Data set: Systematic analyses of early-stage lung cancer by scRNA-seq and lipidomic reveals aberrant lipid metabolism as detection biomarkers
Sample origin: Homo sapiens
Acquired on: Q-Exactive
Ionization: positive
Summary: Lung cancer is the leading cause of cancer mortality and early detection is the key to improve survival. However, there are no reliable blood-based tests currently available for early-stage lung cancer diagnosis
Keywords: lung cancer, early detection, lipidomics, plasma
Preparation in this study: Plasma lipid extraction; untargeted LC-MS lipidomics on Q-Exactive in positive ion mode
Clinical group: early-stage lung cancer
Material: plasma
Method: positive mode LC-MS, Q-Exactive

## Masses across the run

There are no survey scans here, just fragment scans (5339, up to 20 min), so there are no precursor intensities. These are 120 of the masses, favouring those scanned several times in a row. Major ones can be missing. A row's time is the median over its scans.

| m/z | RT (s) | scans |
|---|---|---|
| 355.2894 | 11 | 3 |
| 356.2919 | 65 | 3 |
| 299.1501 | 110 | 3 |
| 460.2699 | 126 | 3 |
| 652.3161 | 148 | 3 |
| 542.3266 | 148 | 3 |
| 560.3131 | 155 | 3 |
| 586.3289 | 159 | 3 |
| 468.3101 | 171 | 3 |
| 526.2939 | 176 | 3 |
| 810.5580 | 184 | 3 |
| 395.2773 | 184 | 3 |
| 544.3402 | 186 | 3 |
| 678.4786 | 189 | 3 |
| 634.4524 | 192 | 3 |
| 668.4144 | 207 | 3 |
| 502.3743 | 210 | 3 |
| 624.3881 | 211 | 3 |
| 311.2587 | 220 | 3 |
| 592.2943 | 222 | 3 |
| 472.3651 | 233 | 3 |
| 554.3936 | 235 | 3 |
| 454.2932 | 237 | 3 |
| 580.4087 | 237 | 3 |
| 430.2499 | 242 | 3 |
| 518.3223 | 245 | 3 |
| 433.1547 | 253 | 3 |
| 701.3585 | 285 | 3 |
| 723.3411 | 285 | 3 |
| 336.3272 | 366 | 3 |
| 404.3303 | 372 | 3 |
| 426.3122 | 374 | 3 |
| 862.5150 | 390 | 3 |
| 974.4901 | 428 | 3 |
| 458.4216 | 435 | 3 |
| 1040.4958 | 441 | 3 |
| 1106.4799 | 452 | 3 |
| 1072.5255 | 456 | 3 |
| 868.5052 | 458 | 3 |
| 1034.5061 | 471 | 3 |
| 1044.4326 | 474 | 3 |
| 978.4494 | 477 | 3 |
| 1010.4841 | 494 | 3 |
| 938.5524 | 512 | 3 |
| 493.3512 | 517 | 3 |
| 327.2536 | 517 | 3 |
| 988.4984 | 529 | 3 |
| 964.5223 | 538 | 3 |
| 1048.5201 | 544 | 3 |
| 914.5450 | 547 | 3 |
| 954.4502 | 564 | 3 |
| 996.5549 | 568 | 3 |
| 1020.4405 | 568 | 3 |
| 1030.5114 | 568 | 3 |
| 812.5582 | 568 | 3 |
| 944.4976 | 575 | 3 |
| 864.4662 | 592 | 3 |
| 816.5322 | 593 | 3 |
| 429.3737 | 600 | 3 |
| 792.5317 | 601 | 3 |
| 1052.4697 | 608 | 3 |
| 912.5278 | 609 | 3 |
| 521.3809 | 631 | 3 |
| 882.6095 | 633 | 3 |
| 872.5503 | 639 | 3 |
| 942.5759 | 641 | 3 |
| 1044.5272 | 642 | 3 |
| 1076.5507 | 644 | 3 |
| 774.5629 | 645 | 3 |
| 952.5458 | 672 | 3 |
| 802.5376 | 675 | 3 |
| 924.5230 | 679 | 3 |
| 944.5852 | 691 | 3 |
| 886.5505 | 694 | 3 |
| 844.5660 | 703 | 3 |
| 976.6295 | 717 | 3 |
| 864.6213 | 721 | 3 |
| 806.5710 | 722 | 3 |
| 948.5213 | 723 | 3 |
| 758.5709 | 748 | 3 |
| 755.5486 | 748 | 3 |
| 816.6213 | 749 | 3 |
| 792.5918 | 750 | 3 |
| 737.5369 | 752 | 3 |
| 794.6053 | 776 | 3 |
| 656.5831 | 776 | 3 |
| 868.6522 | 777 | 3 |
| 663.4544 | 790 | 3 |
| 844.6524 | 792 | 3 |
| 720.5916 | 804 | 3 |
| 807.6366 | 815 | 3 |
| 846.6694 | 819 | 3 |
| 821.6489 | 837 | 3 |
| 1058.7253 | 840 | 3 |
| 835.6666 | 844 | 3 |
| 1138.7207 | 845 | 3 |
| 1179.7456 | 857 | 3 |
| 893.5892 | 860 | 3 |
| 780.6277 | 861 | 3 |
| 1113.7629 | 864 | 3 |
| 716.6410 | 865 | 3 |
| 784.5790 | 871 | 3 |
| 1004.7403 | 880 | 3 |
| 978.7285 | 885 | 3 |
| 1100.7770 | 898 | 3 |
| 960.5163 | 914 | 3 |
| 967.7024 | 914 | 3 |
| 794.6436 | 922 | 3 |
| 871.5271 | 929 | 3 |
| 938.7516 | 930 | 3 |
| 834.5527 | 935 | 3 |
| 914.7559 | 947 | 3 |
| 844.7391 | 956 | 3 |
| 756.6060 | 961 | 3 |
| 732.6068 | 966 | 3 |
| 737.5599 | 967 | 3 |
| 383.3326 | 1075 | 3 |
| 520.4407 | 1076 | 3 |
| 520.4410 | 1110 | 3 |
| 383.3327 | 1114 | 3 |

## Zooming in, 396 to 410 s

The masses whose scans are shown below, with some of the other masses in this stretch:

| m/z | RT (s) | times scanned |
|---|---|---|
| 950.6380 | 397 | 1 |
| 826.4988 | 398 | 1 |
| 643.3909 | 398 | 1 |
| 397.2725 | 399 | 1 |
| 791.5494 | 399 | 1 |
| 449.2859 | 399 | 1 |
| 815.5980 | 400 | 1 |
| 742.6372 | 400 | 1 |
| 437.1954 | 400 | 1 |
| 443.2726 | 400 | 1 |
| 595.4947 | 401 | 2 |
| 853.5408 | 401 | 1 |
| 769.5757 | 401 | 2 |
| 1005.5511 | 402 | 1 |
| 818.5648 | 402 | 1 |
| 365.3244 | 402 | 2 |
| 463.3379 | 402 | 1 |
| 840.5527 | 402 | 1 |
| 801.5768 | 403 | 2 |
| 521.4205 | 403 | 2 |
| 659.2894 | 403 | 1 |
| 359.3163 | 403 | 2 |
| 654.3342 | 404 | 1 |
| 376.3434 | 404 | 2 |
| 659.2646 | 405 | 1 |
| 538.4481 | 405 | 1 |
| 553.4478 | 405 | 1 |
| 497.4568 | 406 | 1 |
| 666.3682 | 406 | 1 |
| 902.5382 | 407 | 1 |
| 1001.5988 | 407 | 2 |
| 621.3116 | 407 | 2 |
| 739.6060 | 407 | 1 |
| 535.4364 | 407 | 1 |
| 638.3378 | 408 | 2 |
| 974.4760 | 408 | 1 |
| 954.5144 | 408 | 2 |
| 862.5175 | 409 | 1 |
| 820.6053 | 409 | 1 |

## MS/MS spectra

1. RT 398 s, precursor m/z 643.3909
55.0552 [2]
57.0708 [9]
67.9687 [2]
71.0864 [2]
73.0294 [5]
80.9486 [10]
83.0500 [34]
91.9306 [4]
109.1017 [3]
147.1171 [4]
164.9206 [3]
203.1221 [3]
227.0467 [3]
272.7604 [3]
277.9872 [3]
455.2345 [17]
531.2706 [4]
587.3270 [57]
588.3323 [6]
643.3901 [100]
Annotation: Low-mass fragments fit 109.1017 C8H13+, 73.0294 C3H5O2+, 57.0708 C4H9+.

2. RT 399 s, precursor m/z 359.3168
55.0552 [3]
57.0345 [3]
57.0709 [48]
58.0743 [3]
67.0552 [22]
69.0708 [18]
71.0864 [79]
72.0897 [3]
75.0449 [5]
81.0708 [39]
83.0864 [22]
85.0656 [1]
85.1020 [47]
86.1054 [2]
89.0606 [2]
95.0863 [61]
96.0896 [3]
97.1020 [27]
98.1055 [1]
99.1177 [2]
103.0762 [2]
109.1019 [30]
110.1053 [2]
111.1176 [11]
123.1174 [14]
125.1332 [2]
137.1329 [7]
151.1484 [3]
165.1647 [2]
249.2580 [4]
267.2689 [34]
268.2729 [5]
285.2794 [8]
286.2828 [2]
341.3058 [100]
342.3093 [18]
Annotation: MG 18:0, C21H42O4, [M+H]+ (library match). Compound class: monoacylglycerol.
Assigned peaks:
55.0552 = C4H7+
57.0345 = C3H5O+
57.0709 = C4H9+
67.0552 = C5H7+
69.0708 = C5H9+
71.0864 = C5H11+
75.0449 = C3H7O2+
81.0708 = C6H9+
83.0864 = C6H11+
85.0656 = C5H9O+
85.1020 = C6H13+
95.0863 = C7H11+
97.1020 = C7H13+
99.1177 = C7H15+
103.0762 = C5H11O2+
109.1019 = C8H13+
111.1176 = C8H15+
123.1174 = C9H15+
125.1332 = C9H17+
137.1329 = C10H17+
151.1484 = C11H19+
165.1647 = C12H21+
249.2580 = C18H33+
267.2689 = C18H35O+ (C3H8O3 lost)
285.2794 = C18H37O2+ (C3H6O2 lost)
341.3058 = C21H41O3+ (H2O lost)

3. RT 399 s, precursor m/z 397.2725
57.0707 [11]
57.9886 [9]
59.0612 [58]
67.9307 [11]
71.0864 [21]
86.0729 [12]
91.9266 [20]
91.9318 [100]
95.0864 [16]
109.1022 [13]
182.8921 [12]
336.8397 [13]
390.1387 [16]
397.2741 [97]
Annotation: Appears at about the same time as scan 2, and the two masses fit one molecule, C21H42O4, as [M+H]+ there and [M+K]+ here. The ion is then C21H42KO4+.

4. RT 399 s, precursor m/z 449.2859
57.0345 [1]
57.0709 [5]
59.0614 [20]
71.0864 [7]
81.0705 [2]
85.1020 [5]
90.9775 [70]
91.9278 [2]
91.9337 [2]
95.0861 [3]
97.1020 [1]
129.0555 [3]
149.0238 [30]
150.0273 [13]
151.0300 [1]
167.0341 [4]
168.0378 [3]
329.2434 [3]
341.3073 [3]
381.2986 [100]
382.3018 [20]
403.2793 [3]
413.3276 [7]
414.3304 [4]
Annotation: Low-mass fragments fit 85.1020 C6H13+, 71.0864 C5H11+, 59.0614 C2H7N2+, 57.0709 C4H9+.

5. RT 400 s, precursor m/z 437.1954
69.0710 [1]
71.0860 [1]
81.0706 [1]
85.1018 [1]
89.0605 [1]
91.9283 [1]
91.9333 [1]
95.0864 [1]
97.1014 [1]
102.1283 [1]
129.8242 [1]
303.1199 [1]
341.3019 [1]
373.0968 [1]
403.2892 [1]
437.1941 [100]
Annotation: Best ion formula, uncertain: C24H30NaO6+. The call may need more than this one scan.

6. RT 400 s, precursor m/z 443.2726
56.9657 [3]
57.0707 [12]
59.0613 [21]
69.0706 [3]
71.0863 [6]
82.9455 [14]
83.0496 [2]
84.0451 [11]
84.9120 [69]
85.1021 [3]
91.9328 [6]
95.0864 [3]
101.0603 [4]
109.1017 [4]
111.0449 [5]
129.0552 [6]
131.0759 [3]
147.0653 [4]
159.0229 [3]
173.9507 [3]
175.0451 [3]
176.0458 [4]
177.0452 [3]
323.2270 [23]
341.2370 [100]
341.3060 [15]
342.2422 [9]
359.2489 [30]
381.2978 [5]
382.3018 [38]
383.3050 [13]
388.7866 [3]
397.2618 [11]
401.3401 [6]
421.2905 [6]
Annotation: Low-mass fragments fit 84.0451 C4H6NO+, 71.0863 C5H11+, 59.0613 C2H7N2+, 57.0707 C4H9+.

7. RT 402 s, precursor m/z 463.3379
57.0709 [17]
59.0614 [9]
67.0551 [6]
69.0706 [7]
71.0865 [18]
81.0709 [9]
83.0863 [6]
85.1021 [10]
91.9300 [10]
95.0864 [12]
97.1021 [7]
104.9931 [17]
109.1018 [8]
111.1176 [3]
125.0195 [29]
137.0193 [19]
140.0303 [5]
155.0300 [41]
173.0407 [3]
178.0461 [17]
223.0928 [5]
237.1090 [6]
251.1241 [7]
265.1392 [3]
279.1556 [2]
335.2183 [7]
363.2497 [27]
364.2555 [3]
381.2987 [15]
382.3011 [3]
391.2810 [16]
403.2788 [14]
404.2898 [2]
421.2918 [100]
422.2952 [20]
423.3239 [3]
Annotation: Losses from the precursor: C3H6 to 421.2918. Low-mass fragments fit 109.1018 C8H13+, 97.1021 C7H13+, 95.0864 C7H11+, 85.1021 C6H13+, 83.0863 C6H11+, 81.0709 C6H9+, 71.0865 C5H11+, 69.0706 C5H9+, 67.0551 C5H7+, 59.0614 C2H7N2+, 57.0709 C4H9+.

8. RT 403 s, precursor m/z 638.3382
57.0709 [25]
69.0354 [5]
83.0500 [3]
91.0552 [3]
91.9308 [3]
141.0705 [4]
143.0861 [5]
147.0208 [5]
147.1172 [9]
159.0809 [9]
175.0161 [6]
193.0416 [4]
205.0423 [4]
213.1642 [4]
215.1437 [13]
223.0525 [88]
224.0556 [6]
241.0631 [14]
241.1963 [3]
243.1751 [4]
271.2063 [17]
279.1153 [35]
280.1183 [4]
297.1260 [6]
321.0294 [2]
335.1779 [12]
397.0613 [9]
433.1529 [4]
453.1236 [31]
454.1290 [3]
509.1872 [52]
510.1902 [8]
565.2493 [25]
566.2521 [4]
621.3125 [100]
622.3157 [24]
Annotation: Tentatively CC(C)(C)c1ccc(OP2OCC3(CO2)COP(=O)(Oc2ccc(C(C)(C)C)cc2C(C)(C)C)OC3)c(C(C)(C)C)c1 (C33H50O7P2, [M+NH4]+). (p = 0.55).
Assigned peaks:
57.0709 = C4H9+
141.0705 = C11H9+
143.0861 = C11H11+
147.0208 = C5H8O3P+
147.1172 = C11H15+
159.0809 = C11H11O+
175.0161 = C6H8O4P+
215.1437 = C15H19O+
241.0631 = C11H14O4P+
243.1751 = C17H23O+
271.2063 = C19H27O+
297.1260 = C15H22O4P+
397.0613 = C17H19O7P2+
453.1236 = C21H27O7P2+ (C12H27N lost)
509.1872 = C25H35O7P2+ (C8H19N lost)
565.2493 = C29H43O7P2+ (C4H11N lost)
621.3125 = C33H51O7P2+ (NH3 lost)
Ranked candidates for C33H50O7P2 [M+NH4]+:
CC(C)(C)c1ccc(OP2OCC3(CO2)COP(=O)(Oc2ccc(C(C)(C)C)cc2C(C)(C)C)OC3)c(C(C)(C)C)c1 (0.55)
other (0.45)

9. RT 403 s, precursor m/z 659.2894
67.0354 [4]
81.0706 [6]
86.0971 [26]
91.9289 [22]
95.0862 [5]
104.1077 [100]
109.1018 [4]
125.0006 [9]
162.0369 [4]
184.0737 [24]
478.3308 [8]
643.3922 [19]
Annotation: Low-mass fragments fit 104.1077 C5H14NO+, 95.0862 C7H11+, 86.0971 C5H12N+, 81.0706 C6H9+. Often a marker: 104.1077 (choline); isomers are possible.

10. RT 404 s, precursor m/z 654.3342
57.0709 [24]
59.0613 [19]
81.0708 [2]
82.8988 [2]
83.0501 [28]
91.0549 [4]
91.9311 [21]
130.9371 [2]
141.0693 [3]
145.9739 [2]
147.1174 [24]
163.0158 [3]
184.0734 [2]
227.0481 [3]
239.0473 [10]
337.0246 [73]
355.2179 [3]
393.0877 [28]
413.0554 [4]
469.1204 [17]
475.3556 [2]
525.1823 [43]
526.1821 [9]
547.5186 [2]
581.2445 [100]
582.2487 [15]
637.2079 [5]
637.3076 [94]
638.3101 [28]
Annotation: Best ion formula, uncertain: C33H54NO8P2+. (p = 0.79).
Assigned peaks:
57.0709 = C4H9+
83.0501 = C5H7O+
147.1174 = C11H15+
393.0877 = C15H23O8P2+
413.0554 = C17H19O8P2+
469.1204 = C21H27O8P2+ (C12H27N lost)
525.1823 = C25H35O8P2+ (C8H19N lost)
526.1821 = C24H34NO8P2+ (C9H20 lost)
581.2445 = C29H43O8P2+ (C4H11N lost)
637.3076 = C33H51O8P2+ (NH3 lost)
Ranked candidates for C33H50O8P2 [M+NH4]+:
CC(C)(C)c1ccc(OP2(=O)OCC3(CO2)COP(=O)(Oc2ccc(C(C)(C)C)cc2C(C)(C)C)OC3)c(C(C)(C)C)c1 (0.51)
other (0.49)

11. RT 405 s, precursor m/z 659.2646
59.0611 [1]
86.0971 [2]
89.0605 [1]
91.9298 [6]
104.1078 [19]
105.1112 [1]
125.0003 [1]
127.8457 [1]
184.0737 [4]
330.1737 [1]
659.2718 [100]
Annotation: Elutes with scan 8, and the two masses fit one molecule, C33H50O7P2, as [M+NH4]+ there and [M+K]+ here. So this ion is probably C33H50KO7P2+.

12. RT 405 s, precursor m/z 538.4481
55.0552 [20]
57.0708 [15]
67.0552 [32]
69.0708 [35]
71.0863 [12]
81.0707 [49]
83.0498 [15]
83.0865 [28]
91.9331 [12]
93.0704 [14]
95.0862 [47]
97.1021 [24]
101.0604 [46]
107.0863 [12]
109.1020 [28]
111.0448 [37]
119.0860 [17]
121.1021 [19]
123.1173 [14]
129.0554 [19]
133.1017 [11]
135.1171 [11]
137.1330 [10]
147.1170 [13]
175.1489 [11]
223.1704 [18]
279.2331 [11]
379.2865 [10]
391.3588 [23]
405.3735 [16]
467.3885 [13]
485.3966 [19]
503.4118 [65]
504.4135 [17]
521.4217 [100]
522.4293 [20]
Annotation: Best ion formula, uncertain: C32H60NO5+. A better scan would help confirm this. (p = 0.74).
Assigned peaks:
55.0552 = C4H7+
57.0708 = C4H9+
67.0552 = C5H7+
69.0708 = C5H9+
71.0863 = C5H11+
81.0707 = C6H9+
83.0498 = C5H7O+
83.0865 = C6H11+
93.0704 = C7H9+
95.0862 = C7H11+
97.1021 = C7H13+
101.0604 = C5H9O2+
107.0863 = C8H11+
109.1020 = C8H13+
111.0448 = C6H7O2+
119.0860 = C9H11+
121.1021 = C9H13+
123.1173 = C9H15+
129.0554 = C6H9O3+
133.1017 = C10H13+
135.1171 = C10H15+
137.1330 = C10H17+
147.1170 = C11H15+
175.1489 = C13H19+
223.1704 = C14H23O2+
279.2331 = C18H31O2+
379.2865 = C23H39O4+ (C9H21NO lost)
391.3588 = C26H47O2+ (C6H13NO3 lost)
405.3735 = C27H49O2+ (C5H11NO3 lost)
467.3885 = C32H51O2+
503.4118 = C32H55O4+ (H2O + NH3 lost)
521.4217 = C32H57O5+ (NH3 lost)
522.4293 = C32H58O5+•

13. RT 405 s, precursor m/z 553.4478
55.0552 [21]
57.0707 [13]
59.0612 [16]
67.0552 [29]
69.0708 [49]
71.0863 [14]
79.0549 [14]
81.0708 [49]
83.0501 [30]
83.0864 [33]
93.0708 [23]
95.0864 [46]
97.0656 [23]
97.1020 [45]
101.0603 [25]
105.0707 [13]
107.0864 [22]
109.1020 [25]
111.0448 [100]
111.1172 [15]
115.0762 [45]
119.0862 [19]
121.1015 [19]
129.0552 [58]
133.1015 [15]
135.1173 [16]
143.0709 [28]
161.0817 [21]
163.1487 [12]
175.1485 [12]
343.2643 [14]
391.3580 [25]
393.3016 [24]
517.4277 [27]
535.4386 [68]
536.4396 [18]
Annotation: Candidate ion formulas, none certain: C34H57N4O2+ 0.10. Losses from the precursor: H2O to 535.4386, 2 H2O to 517.4277. Low-mass fragments fit 135.1173 C10H15+, 121.1015 C9H13+, 119.0862 C9H11+, 111.1172 C8H15+, 109.1020 C8H13+, 107.0864 C8H11+, 105.0707 C8H9+, 97.1020 C7H13+, 95.0864 C7H11+, 93.0708 C7H9+, 83.0864 C6H11+, 81.0708 C6H9+, 79.0549 C6H7+, 71.0863 C5H11+, 69.0708 C5H9+, 67.0552 C5H7+, 59.0612 C2H7N2+, 57.0707 C4H9+, 55.0552 C4H7+.

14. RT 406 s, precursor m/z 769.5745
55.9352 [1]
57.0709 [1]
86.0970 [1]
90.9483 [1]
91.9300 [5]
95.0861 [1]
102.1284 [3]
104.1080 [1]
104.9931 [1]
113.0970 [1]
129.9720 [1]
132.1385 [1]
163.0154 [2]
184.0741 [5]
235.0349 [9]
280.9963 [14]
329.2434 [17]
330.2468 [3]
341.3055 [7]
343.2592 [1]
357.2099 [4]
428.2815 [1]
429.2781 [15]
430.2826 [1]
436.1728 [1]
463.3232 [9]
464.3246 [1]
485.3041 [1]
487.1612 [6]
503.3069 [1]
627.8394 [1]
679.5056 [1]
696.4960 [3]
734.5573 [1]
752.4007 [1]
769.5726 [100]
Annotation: Best ion formula, uncertain: C42H83NaO8P+. This ion alone may not settle the call. (p = 0.64).
Assigned peaks:
57.0709 = C4H9+
95.0861 = C7H11+
113.0970 = C7H13O+
235.0349 = C6H13NaO6P+
341.3055 = C21H41O3+
463.3232 = C24H48O6P+
485.3041 = C24H47NaO6P+
769.5726 = C42H83NaO8P+ precursor

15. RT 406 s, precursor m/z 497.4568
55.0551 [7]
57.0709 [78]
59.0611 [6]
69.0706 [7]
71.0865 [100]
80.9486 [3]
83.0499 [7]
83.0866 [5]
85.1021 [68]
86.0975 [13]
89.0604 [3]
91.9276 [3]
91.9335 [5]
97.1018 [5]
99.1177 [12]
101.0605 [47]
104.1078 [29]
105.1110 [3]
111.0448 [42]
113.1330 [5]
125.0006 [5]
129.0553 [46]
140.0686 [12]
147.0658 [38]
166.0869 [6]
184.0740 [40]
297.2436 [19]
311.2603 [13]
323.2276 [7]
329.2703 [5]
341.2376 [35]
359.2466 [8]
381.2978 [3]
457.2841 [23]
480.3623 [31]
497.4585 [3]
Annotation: Low-mass fragments fit 113.1330 C8H17+, 104.1078 C5H14NO+, 99.1177 C7H15+, 97.1018 C7H13+, 86.0975 C5H12N+, 85.1021 C6H13+, 71.0865 C5H11+, 69.0706 C5H9+, 59.0611 C2H7N2+, 57.0709 C4H9+, 55.0551 C4H7+. Often a marker: 104.1078 (choline); isomers are possible.

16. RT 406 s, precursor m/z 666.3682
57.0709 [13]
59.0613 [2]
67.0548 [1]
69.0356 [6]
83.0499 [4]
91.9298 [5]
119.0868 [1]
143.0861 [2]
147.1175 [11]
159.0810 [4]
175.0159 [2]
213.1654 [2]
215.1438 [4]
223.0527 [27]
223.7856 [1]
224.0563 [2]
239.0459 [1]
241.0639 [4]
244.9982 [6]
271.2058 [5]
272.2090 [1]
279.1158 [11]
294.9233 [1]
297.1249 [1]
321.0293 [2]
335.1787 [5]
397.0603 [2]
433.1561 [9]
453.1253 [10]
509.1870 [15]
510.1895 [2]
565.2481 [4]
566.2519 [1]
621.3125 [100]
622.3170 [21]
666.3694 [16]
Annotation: Losses from the precursor: C2H7N to 621.3125. Low-mass fragments fit 147.1175 C11H15+, 57.0709 C4H9+.

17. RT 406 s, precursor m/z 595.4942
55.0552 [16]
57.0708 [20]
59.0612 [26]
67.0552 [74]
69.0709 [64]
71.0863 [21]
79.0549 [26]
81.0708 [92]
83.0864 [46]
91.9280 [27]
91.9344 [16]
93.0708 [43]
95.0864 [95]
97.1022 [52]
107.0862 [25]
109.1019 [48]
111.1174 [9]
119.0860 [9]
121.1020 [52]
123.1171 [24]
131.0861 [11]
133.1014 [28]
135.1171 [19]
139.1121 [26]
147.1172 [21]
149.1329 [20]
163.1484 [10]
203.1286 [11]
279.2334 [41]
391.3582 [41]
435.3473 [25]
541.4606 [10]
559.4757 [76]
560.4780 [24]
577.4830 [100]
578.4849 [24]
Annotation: Best ion formula, uncertain: C36H67O6+. (p = 0.88).
Assigned peaks:
55.0552 = C4H7+
57.0708 = C4H9+
67.0552 = C5H7+
69.0709 = C5H9+
71.0863 = C5H11+
79.0549 = C6H7+
81.0708 = C6H9+
83.0864 = C6H11+
93.0708 = C7H9+
95.0864 = C7H11+
97.1022 = C7H13+
107.0862 = C8H11+
109.1019 = C8H13+
111.1174 = C8H15+
119.0860 = C9H11+
121.1020 = C9H13+
123.1171 = C9H15+
131.0861 = C10H11+
133.1014 = C10H13+
135.1171 = C10H15+
139.1121 = C9H15O+
147.1172 = C11H15+
149.1329 = C11H17+
163.1484 = C12H19+
203.1286 = C10H19O4+
279.2334 = C18H31O2+
391.3582 = C26H47O2+
435.3473 = C27H47O4+ (C9H20O2 lost)
559.4757 = C36H63O4+ (2 H2O lost)
577.4830 = C36H65O5+ (H2O lost)

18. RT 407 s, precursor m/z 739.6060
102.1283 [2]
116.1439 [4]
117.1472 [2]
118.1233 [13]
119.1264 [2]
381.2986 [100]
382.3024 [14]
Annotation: Appears at about the same time as scan 2, and together they fit one molecule, C21H42O4, as [M+H]+ there and [2M+Na]+ here. The ion is then C42H84NaO8+.
Assigned peaks:
381.2986 = C21H42NaO4+

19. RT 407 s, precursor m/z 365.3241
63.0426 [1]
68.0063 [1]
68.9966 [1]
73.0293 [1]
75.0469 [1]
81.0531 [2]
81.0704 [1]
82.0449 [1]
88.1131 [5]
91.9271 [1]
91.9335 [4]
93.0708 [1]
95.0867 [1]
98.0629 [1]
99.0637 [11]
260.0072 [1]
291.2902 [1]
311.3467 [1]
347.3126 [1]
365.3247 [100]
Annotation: Low-mass fragments fit 95.0867 C7H11+, 93.0708 C7H9+, 88.1131 C5H14N+, 81.0704 C6H9+, 73.0293 C3H5O2+.

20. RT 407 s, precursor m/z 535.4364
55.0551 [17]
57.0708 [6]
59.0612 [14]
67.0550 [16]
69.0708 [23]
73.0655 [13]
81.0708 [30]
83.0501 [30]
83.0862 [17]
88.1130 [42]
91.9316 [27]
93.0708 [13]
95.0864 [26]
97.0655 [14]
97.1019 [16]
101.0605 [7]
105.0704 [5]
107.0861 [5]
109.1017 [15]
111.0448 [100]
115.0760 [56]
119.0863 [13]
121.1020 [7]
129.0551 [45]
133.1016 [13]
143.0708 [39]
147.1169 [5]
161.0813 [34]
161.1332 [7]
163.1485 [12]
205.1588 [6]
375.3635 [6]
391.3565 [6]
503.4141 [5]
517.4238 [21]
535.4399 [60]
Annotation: Low-mass fragments fit 161.1332 C12H17+, 133.1016 C10H13+, 121.1020 C9H13+, 119.0863 C9H11+, 109.1017 C8H13+, 107.0861 C8H11+, 105.0704 C8H9+, 97.1019 C7H13+, 95.0864 C7H11+, 93.0708 C7H9+, 88.1130 C5H14N+, 83.0862 C6H11+, 81.0708 C6H9+, 69.0708 C5H9+, 67.0550 C5H7+, 59.0612 C2H7N2+, 57.0708 C4H9+, 55.0551 C4H7+.

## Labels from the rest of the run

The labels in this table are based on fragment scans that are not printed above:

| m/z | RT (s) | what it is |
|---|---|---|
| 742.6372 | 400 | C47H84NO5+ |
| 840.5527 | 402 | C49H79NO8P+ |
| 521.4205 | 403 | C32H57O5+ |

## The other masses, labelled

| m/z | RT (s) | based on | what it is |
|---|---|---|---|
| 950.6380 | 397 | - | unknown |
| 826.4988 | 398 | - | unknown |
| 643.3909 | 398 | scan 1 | unknown |
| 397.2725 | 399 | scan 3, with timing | probably [M+K]+ of the molecule that gives 359.3163 (putatively MG 18:0) |
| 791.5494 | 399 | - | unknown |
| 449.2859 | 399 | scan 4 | unknown |
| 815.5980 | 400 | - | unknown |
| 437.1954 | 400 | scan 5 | tentatively C24H30NaO6+ |
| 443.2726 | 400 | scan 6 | unknown |
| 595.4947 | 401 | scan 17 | tentatively C36H67O6+ |
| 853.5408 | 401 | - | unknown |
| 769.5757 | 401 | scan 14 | tentatively C42H83NaO8P+ |
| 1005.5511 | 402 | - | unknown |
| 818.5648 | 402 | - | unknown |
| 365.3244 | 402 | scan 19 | unknown |
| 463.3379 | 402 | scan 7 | unknown |
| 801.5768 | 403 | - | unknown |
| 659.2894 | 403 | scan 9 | unknown |
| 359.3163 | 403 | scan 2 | putatively MG 18:0, C21H42O4 [M+H]+ |
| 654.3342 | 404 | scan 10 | tentatively C33H54NO8P2+ |
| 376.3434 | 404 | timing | probably [M+NH4]+ of the molecule that gives 359.3163 (putatively MG 18:0) |
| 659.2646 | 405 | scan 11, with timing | probably [M+K]+ of the molecule that gives 638.3378 (C33H50O7P2), usually a lab contaminant |
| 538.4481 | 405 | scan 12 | tentatively C32H60NO5+ |
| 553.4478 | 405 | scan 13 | unknown |
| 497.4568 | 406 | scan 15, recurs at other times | unknown (perhaps background, or a peak's tail) |
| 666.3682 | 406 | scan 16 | unknown |
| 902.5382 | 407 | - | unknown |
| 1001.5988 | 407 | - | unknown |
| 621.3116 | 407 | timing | probably [M+H]+ of the molecule that gives 638.3378 (C33H50O7P2), usually a lab contaminant |
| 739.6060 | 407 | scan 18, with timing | probably [2M+Na]+ of the molecule that gives 359.3163 (putatively MG 18:0) |
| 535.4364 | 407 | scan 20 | unknown |
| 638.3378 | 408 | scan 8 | tentatively CC(C)(C)c1ccc(OP2OCC3(CO2)COP(=O)(Oc2ccc(C(C)(C)C)cc2C(C)(C)C)OC3)c(C(C)(C)C)c1, C33H50O7P2 [M+NH4]+, usually a lab contaminant |
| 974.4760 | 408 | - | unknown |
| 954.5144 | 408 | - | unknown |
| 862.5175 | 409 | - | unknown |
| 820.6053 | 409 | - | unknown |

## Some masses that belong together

- At 403 s, 4 masses probably come from one molecule, putatively MG 18:0 (C21H42O4): 359.3163 [M+H]+, 376.3434 [M+NH4]+, 397.2725 [M+K]+ and 739.6060 [2M+Na]+.
- At 408 s, 3 masses probably come from one molecule, tentatively CC(C)(C)c1ccc(OP2OCC3(CO2)COP(=O)(Oc2ccc(C(C)(C)C)cc2C(C)(C)C)OC3)c(C(C)(C)C)c1 (C33H50O7P2), usually a lab contaminant: 638.3378 [M+NH4]+, 621.3116 [M+H]+ and 659.2646 [M+K]+.